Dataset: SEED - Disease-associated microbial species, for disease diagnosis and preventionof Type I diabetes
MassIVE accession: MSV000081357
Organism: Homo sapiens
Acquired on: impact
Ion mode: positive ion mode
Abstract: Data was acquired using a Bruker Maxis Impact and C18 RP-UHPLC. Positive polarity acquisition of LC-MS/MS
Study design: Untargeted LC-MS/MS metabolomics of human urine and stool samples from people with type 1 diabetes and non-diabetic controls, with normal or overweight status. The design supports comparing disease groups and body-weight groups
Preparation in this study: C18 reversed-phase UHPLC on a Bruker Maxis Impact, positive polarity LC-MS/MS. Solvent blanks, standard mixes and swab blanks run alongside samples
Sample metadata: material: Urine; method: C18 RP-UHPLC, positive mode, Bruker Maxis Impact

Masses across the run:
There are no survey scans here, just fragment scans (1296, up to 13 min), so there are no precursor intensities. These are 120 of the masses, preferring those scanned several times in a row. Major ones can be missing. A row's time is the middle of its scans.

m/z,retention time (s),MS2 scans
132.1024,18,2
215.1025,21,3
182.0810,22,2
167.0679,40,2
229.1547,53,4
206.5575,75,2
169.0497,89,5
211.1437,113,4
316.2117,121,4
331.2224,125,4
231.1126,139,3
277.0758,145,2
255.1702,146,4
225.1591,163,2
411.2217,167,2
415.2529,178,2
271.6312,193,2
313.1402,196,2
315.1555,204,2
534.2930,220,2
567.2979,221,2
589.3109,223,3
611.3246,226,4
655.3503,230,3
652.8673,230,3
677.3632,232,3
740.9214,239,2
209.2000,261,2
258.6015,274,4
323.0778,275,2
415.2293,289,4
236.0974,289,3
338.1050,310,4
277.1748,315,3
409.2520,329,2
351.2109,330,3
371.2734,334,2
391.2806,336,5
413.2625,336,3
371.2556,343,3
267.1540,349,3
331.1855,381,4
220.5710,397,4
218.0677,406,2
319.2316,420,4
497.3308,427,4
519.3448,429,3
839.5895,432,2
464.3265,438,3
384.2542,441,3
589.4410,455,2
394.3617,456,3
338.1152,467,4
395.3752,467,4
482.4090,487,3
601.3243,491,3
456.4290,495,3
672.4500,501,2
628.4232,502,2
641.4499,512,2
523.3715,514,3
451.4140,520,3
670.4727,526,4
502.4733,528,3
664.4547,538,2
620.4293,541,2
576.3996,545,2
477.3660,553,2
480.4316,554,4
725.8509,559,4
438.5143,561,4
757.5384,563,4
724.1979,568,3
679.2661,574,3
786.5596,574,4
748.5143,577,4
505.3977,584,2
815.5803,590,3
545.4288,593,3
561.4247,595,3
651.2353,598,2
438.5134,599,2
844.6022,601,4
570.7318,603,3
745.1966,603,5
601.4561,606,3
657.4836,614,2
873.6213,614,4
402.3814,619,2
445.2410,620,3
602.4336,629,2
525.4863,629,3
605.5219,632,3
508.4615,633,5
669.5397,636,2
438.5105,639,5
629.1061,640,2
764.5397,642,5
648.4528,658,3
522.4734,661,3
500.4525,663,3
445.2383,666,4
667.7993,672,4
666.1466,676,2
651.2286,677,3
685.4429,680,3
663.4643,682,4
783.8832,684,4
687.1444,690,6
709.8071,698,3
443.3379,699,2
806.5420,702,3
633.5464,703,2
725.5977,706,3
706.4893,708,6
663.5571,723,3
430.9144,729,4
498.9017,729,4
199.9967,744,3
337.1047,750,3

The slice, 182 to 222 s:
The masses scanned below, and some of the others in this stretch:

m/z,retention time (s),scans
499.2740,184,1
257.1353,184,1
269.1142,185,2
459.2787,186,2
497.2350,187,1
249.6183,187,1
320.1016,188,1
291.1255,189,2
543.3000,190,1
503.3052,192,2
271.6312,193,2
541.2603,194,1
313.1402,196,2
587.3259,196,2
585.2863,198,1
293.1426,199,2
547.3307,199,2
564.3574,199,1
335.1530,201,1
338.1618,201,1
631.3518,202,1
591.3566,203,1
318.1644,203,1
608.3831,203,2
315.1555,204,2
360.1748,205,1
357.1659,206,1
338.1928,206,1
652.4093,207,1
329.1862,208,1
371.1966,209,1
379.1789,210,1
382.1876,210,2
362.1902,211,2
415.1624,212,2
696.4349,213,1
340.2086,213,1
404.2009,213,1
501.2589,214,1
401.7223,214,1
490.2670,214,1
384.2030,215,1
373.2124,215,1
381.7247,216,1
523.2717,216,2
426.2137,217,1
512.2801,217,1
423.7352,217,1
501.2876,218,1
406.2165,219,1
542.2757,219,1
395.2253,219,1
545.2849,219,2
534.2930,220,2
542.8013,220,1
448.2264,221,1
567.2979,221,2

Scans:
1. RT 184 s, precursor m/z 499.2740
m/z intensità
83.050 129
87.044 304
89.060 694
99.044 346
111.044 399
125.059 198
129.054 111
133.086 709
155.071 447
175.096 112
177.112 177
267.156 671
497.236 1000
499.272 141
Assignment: Low-mass fragments fit 89.060 C4H9O2+, 87.044 C4H7O2+.

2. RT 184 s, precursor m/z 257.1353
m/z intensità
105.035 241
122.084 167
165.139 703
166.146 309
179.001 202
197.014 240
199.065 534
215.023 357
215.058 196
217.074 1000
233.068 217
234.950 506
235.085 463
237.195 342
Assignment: Low-mass fragments fit 165.139 C10H17N2+.

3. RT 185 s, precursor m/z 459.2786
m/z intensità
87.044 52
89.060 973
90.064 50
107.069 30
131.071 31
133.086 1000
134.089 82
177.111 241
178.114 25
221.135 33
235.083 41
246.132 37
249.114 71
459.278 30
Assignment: Tentative: decaethylene glycol (C20H42O11, [M+H]+), C(COCCOCCOCCOCCOCCOCCOCCOCCO)OCCO, or a close isomer.
Annotated peaks:
  87.044 C4H7O2+
  89.060 C4H9O2+
  107.069 C4H11O3+
  131.071 C6H11O3+
  133.086 C6H13O3+
  177.111 C8H17O4+
  459.278 precursor

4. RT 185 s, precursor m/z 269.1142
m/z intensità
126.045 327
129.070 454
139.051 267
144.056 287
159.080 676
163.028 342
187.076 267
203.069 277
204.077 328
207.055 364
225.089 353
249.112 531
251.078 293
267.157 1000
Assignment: Likely calcium adduct ion: CaC11H21N2O3+. Confidence 0.63.

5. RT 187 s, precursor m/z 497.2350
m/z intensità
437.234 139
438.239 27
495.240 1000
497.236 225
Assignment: Elutes with scan 3, and the two masses fit one molecule, C20H42O11, as [M+H]+ there and [M+K]+ here. That would make the ion C20H42KO11+.

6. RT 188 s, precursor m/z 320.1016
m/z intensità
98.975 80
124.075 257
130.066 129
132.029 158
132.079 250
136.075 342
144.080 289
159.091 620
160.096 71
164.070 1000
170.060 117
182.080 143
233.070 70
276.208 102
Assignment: Tentative formulas, best first: C18H14N3O3+, score 0.39.

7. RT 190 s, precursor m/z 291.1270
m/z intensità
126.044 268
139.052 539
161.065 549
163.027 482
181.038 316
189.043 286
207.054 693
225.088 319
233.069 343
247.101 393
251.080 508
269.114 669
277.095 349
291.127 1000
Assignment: Tentative composition C13H20N2NaO4+. This ion alone may not settle the call.

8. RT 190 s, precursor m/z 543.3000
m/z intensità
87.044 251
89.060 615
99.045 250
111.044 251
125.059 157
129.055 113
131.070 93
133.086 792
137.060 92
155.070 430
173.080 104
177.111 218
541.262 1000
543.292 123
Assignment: Tentative composition C24H47O13+. Confidence 0.57.
Candidates for C24H46O13 [M+H]+, with the chance of each:
  O=C(CCCCC(=O)OCCOCCOCCOCCOCCO)OCCOCCOCCOCCO (in silico) (0.09)
  OCCOCCOCCOCCOCCOC=COC=COCCOCCOCCOCCOCCO (in silico) (0.03)
  other (0.88)
Annotated peaks:
  87.044 C4H7O2+
  89.060 C4H9O2+
  99.045 C5H7O2+
  111.044 C6H7O2+
  125.059 C7H9O2+
  129.055 C6H9O3+
  131.070 C6H11O3+
  133.086 C6H13O3+
  137.060 C8H9O2+
  155.070 C8H11O3+
  173.080 C8H13O4+
  177.111 C8H17O4+

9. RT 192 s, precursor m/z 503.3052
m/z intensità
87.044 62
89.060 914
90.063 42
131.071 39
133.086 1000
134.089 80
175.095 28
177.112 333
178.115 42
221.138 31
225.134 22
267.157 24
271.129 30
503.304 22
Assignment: [M+H]+ of undecaethylene glycol (C22H46O12); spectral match. OCCOCCOCCOCCOCCOCCOCCOCCOCCOCCOCCO.
Annotated peaks:
  87.044 C4H7O2+
  89.060 C4H9O2+ (*CCOCCO)
  131.071 C6H11O3+
  133.086 C6H13O3+ (*CCOCCOCCO)
  175.095 C8H15O4+
  177.112 C8H17O4+ (*CCOCCOCCOCCO)
  221.138 C10H21O5+ (*CCOCCOCCOCCOCCO)
  503.304 precursor

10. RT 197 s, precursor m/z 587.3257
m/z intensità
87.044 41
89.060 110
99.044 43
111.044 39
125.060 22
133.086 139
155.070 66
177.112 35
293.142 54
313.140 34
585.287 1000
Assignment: Tentative composition C26H51O14+. Some main peaks are unassigned, so the spectrum may be mixed.

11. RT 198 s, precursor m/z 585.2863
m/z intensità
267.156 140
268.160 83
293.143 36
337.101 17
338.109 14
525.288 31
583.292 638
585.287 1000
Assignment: Tentative composition C24H50KO13+. This ion alone may not settle the call.

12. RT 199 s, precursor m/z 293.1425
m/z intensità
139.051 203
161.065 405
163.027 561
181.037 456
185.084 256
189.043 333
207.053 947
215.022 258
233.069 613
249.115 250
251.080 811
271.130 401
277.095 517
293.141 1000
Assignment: Likely calcium adduct ion: CaC15H25O3+. Confidence 0.55.

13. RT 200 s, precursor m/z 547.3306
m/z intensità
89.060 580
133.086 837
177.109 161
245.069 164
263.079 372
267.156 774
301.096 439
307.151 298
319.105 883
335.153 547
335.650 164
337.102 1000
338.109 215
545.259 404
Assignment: Ion formula C24H51O13+; adduct and structure open.

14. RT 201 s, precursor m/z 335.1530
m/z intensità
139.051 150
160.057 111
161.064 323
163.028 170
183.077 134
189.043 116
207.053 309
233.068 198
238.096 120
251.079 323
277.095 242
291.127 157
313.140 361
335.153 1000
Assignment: Likely metal adduct ion. Confidence 0.70.

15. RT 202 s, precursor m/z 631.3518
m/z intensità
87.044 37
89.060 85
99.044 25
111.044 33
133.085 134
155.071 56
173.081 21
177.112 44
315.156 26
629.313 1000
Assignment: Tentative composition C28H55O15+. A better scan would help confirm this. Some main peaks are unassigned, so the spectrum may be mixed.

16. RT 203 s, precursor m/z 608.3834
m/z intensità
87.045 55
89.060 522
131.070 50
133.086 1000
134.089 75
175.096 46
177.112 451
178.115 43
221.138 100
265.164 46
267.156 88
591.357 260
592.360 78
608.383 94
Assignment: C26H54O14, [M+NH4]+: HO-PEG13-OH or an isomer (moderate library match). C(CO)OCCOCCOCCOCCOCCOCCOCCOCCOCCOCCOCCOCCO.
Annotated peaks:
  87.045 C4H7O2+
  89.060 C4H9O2+
  133.086 C6H13O3+
  177.112 C8H17O4+
  221.138 C10H21O5+
  265.164 C12H25O6+
  608.383 precursor

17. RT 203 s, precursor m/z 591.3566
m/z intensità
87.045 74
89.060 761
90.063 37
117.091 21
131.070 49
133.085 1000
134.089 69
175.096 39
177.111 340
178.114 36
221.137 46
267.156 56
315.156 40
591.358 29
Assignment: Appears at about the same time as scan 16, and together they fit one molecule, C26H54O14, as [M+NH4]+ there and [M+H]+ here. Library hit: HO-PEG13-OH; C26H54O14; [M+H]+; OCCOCCOCCOCCOCCOCCOCCOCCOCCOCCOCCOCCOCCO.
Annotated peaks:
  87.045 C4H7O2+
  89.060 C4H9O2+ (*CCOCCO)
  117.091 C6H13O2+
  131.070 C6H11O3+
  133.085 C6H13O3+ (*CCOCCOCCO)
  175.096 C8H15O4+
  177.111 C8H17O4+ (*CCOCCOCCOCCO)
  221.137 C10H21O5+ (*CCOCCOCCOCCOCCO)
  315.156 C19H23O4+
  591.358 precursor

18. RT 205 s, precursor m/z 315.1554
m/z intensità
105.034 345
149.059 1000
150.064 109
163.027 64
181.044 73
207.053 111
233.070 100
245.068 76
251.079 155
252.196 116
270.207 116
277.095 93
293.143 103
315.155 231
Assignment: Tentative composition C17H24NaO4+. Confidence 0.50.
Candidates for C17H24O4 [M+Na]+, with the chance of each:
  2-octanoyloxyethyl benzoate, CCCCCCCC(=O)OCCOC(=O)c1ccccc1 (0.19)
  2-(2-ethylhexanoyloxy)ethyl benzoate, CCCCC(CC)C(=O)OCCOC(=O)c1ccccc1 (0.06)
  other (0.75)
Annotated peaks:
  105.034 C7H5O+
  149.059 C9H9O2+
  315.155 precursor

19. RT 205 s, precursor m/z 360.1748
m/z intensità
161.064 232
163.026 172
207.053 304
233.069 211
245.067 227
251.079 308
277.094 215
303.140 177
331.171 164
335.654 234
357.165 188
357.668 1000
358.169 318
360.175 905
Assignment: Likely metal adduct ion. Confidence 0.55.

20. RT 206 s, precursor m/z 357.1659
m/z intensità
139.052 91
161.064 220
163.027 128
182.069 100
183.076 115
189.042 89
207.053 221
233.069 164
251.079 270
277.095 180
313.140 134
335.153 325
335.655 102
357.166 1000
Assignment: No annotation.

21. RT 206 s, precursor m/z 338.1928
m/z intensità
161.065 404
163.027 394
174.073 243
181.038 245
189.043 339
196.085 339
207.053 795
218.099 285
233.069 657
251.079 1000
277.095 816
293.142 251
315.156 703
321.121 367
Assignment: Tentative composition C16H29NNaO5+. This ion alone may not settle the call. Some main peaks are unassigned, so the spectrum may be mixed.

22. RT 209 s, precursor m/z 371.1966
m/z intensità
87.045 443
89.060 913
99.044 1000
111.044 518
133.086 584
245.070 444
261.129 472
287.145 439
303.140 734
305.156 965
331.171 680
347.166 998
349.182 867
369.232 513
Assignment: Low-mass fragments fit 89.060 C4H9O2+, 87.045 C4H7O2+.

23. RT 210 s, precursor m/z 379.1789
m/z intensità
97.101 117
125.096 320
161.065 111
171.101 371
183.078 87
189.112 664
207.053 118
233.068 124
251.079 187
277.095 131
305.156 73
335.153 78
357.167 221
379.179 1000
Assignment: Low-mass fragments fit 97.101 C7H13+.

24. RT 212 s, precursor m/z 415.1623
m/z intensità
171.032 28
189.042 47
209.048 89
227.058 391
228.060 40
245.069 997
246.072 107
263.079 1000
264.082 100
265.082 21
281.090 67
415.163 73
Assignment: Tentative formulas, best first: C17H27N4O6S+, score 0.08.

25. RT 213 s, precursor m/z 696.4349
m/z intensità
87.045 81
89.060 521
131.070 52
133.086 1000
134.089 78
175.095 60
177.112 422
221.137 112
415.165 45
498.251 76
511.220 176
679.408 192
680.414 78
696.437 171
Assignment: [M+NH4]+ of C30H62O16, probably HO-PEG15-OH, OCCOCCOCCOCCOCCOCCOCCOCCOCCOCCOCCOCCOCCOCCOCCO. Confidence 0.74. Class: Organooxygen compounds.
Candidates for C30H62O16 [M+NH4]+, with the chance of each:
  HO-PEG15-OH, OCCOCCOCCOCCOCCOCCOCCOCCOCCOCCOCCOCCOCCOCCOCCO (0.74)
  other (0.26)
Annotated peaks:
  87.045 C4H7O2+
  89.060 C4H9O2+ (*CCOCCO)
  131.070 C6H11O3+
  133.086 C6H13O3+ (*CCOCCOCCO)
  175.095 C8H15O4+
  177.112 C8H17O4+ (*CCOCCOCCOCCO)
  221.137 C10H21O5+ (*CCOCCOCCOCCOCCO)
  511.220 C18H39O16+
  679.408 C30H63O16+ (NH3 lost)
  696.437 precursor

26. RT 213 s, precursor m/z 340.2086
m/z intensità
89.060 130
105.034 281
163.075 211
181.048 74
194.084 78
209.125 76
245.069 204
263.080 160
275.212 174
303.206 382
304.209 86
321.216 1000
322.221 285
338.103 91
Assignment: Low-mass fragments fit 89.060 C4H9O2+.

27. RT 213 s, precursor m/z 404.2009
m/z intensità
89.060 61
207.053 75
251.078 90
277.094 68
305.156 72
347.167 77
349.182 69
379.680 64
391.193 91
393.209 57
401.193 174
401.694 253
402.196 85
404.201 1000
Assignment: Low-mass fragments fit 89.060 C4H9O2+.

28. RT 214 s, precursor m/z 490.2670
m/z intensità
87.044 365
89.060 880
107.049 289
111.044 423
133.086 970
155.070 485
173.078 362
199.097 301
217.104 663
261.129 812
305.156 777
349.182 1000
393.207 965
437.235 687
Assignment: Low-mass fragments fit 89.060 C4H9O2+, 87.044 C4H7O2+.

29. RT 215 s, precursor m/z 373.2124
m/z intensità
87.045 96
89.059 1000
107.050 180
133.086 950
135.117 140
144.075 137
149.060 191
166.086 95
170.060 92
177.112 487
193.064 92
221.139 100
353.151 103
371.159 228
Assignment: Likely magnesium adduct ion: MgC17H35NO4S+. Confidence 0.54.

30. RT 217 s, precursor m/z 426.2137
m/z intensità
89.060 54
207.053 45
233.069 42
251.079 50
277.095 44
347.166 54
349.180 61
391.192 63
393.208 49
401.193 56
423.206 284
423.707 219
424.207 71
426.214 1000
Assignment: Low-mass fragments fit 89.060 C4H9O2+.

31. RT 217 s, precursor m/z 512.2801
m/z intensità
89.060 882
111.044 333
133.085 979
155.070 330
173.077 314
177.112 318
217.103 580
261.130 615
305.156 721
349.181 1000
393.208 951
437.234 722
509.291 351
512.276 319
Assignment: Low-mass fragments fit 89.060 C4H9O2+. Tentative formulas, best first: C24H43NNaO9+, score 0.09.

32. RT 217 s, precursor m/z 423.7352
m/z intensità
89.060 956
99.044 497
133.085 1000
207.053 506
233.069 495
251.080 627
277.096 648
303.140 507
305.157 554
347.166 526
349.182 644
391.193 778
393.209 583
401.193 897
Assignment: Low-mass fragments fit 89.060 C4H9O2+.

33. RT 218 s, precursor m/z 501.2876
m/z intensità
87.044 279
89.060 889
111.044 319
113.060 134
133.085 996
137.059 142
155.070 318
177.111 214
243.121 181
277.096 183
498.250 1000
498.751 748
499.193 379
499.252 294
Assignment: Low-mass fragments fit 89.060 C4H9O2+, 87.044 C4H7O2+.

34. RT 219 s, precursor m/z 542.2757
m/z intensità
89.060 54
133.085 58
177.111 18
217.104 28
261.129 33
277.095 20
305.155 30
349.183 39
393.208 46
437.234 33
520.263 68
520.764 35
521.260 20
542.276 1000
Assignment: Low-mass fragments fit 89.060 C4H9O2+.

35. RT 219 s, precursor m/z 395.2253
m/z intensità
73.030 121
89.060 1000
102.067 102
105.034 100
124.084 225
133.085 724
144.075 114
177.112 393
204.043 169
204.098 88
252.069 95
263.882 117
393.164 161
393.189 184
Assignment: Low-mass fragments fit 89.060 C4H9O2+, 73.030 C3H5O2+.

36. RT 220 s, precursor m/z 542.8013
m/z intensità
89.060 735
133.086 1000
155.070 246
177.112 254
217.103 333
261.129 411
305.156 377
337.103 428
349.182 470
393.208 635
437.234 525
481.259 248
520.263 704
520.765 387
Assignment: Low-mass fragments fit 89.060 C4H9O2+.

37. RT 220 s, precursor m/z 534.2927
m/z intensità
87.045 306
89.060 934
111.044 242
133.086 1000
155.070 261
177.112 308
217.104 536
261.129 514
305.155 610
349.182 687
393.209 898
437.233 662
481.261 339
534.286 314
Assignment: Low-mass fragments fit 89.060 C4H9O2+, 87.045 C4H7O2+.

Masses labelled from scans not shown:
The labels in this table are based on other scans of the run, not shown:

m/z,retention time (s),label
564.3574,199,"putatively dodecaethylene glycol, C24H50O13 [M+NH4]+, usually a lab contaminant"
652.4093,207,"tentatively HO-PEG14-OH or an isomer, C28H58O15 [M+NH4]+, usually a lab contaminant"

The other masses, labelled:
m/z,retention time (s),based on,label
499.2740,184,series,"likely an ethoxylated polymer, one of a series with steps of C2H4O"
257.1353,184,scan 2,not assigned
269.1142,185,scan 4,"probably a calcium adduct ion, in a PEG-type series, so probably a contaminant"
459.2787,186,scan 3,"tentatively decaethylene glycol or an isomer, C20H42O11 [M+H]+, usually a lab contaminant"
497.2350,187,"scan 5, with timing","probably [M+K]+ of the molecule that gives 459.2787 (tentatively decaethylene glycol or an isomer), usually a lab contaminant"
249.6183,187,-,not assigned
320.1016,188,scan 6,not assigned
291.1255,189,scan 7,tentatively C13H20N2NaO4+
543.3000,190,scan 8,"tentatively C24H47O13+, in a PEG-type series, so probably a contaminant"
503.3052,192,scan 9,"putatively undecaethylene glycol, C22H46O12 [M+H]+, usually a lab contaminant"
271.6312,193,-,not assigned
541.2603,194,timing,"probably [M+K]+ of the molecule that gives 503.3052 (putatively undecaethylene glycol), usually a lab contaminant"
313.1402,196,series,"likely an ethoxylated polymer, one of a series with steps of C2H4O"
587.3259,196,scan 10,"tentatively C26H51O14+ (the spectrum may be mixed), in a PEG-type series, so probably a contaminant"
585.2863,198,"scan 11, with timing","probably [M+K]+ of the molecule that gives 564.3574 (putatively dodecaethylene glycol), usually a lab contaminant"
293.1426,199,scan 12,probably a calcium adduct ion
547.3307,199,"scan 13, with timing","probably [M+H]+ of the molecule that gives 564.3574 (putatively dodecaethylene glycol), usually a lab contaminant"
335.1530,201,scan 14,"probably a metal adduct ion, in a PEG-type series, so probably a contaminant"
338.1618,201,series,"likely an ethoxylated polymer, one of a series with steps of C2H4O"
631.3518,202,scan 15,"tentatively C28H55O15+ (the spectrum may be mixed), in a PEG-type series, so probably a contaminant"
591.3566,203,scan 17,"putatively HO-PEG13-OH, C26H54O14 [M+H]+, usually a lab contaminant"
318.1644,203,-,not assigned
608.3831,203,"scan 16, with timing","probably [M+NH4]+ of the molecule that gives 591.3566 (putatively HO-PEG13-OH), usually a lab contaminant"
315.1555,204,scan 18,tentatively C17H24NaO4+
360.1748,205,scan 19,"probably a metal adduct ion, in a PEG-type series, so probably a contaminant"
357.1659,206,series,"likely an ethoxylated polymer, one of a series with steps of C2H4O"
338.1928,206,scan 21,tentatively C16H29NNaO5+ (the spectrum may be mixed)
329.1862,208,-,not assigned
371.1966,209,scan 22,not assigned
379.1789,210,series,"likely an ethoxylated polymer, one of a series with steps of C2H4O"
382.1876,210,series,"likely an ethoxylated polymer, one of a series with steps of C2H4O"
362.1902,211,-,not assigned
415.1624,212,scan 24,not assigned
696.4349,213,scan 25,"likely HO-PEG15-OH, C30H62O16 [M+NH4]+, usually a lab contaminant"
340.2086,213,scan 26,not assigned
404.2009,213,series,"likely an ethoxylated polymer, one of a series with steps of C2H4O"
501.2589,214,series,"likely an ethoxylated polymer, one of a series with steps of C2H4O"
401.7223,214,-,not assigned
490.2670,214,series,"likely an ethoxylated polymer, one of a series with steps of C2H4O"
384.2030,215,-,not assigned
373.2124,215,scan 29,probably a magnesium adduct ion
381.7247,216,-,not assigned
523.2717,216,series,"likely an ethoxylated polymer, one of a series with steps of C2H4O"
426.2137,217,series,"likely an ethoxylated polymer, one of a series with steps of C2H4O"
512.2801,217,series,"likely an ethoxylated polymer, one of a series with steps of C2H4O"
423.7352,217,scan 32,not assigned
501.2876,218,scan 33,not assigned
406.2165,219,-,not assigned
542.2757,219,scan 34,not assigned
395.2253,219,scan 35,not assigned
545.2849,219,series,"likely an ethoxylated polymer, one of a series with steps of C2H4O"
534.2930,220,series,"likely an ethoxylated polymer, one of a series with steps of C2H4O"
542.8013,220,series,"likely an ethoxylated polymer, one of a series with steps of C2H4O"
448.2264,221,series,"likely an ethoxylated polymer, one of a series with steps of C2H4O"
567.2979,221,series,"likely an ethoxylated polymer, one of a series with steps of C2H4O"

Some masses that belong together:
- At 186 s, 2 masses probably come from one molecule, tentatively decaethylene glycol or an isomer (C20H42O11), usually a lab contaminant: 459.2787 [M+H]+ and 497.2350 [M+K]+.
- At 192 s, 2 masses probably come from one molecule, putatively undecaethylene glycol (C22H46O12), usually a lab contaminant: 503.3052 [M+H]+ and 541.2603 [M+K]+.
- At 199 s, 3 masses probably come from one molecule, putatively dodecaethylene glycol (C24H50O13), usually a lab contaminant: 564.3574 [M+NH4]+, 547.3307 [M+H]+ and 585.2863 [M+K]+.
- At 203 s, 2 masses probably come from one molecule, putatively HO-PEG13-OH (C26H54O14), usually a lab contaminant: 591.3566 [M+H]+ and 608.3831 [M+NH4]+.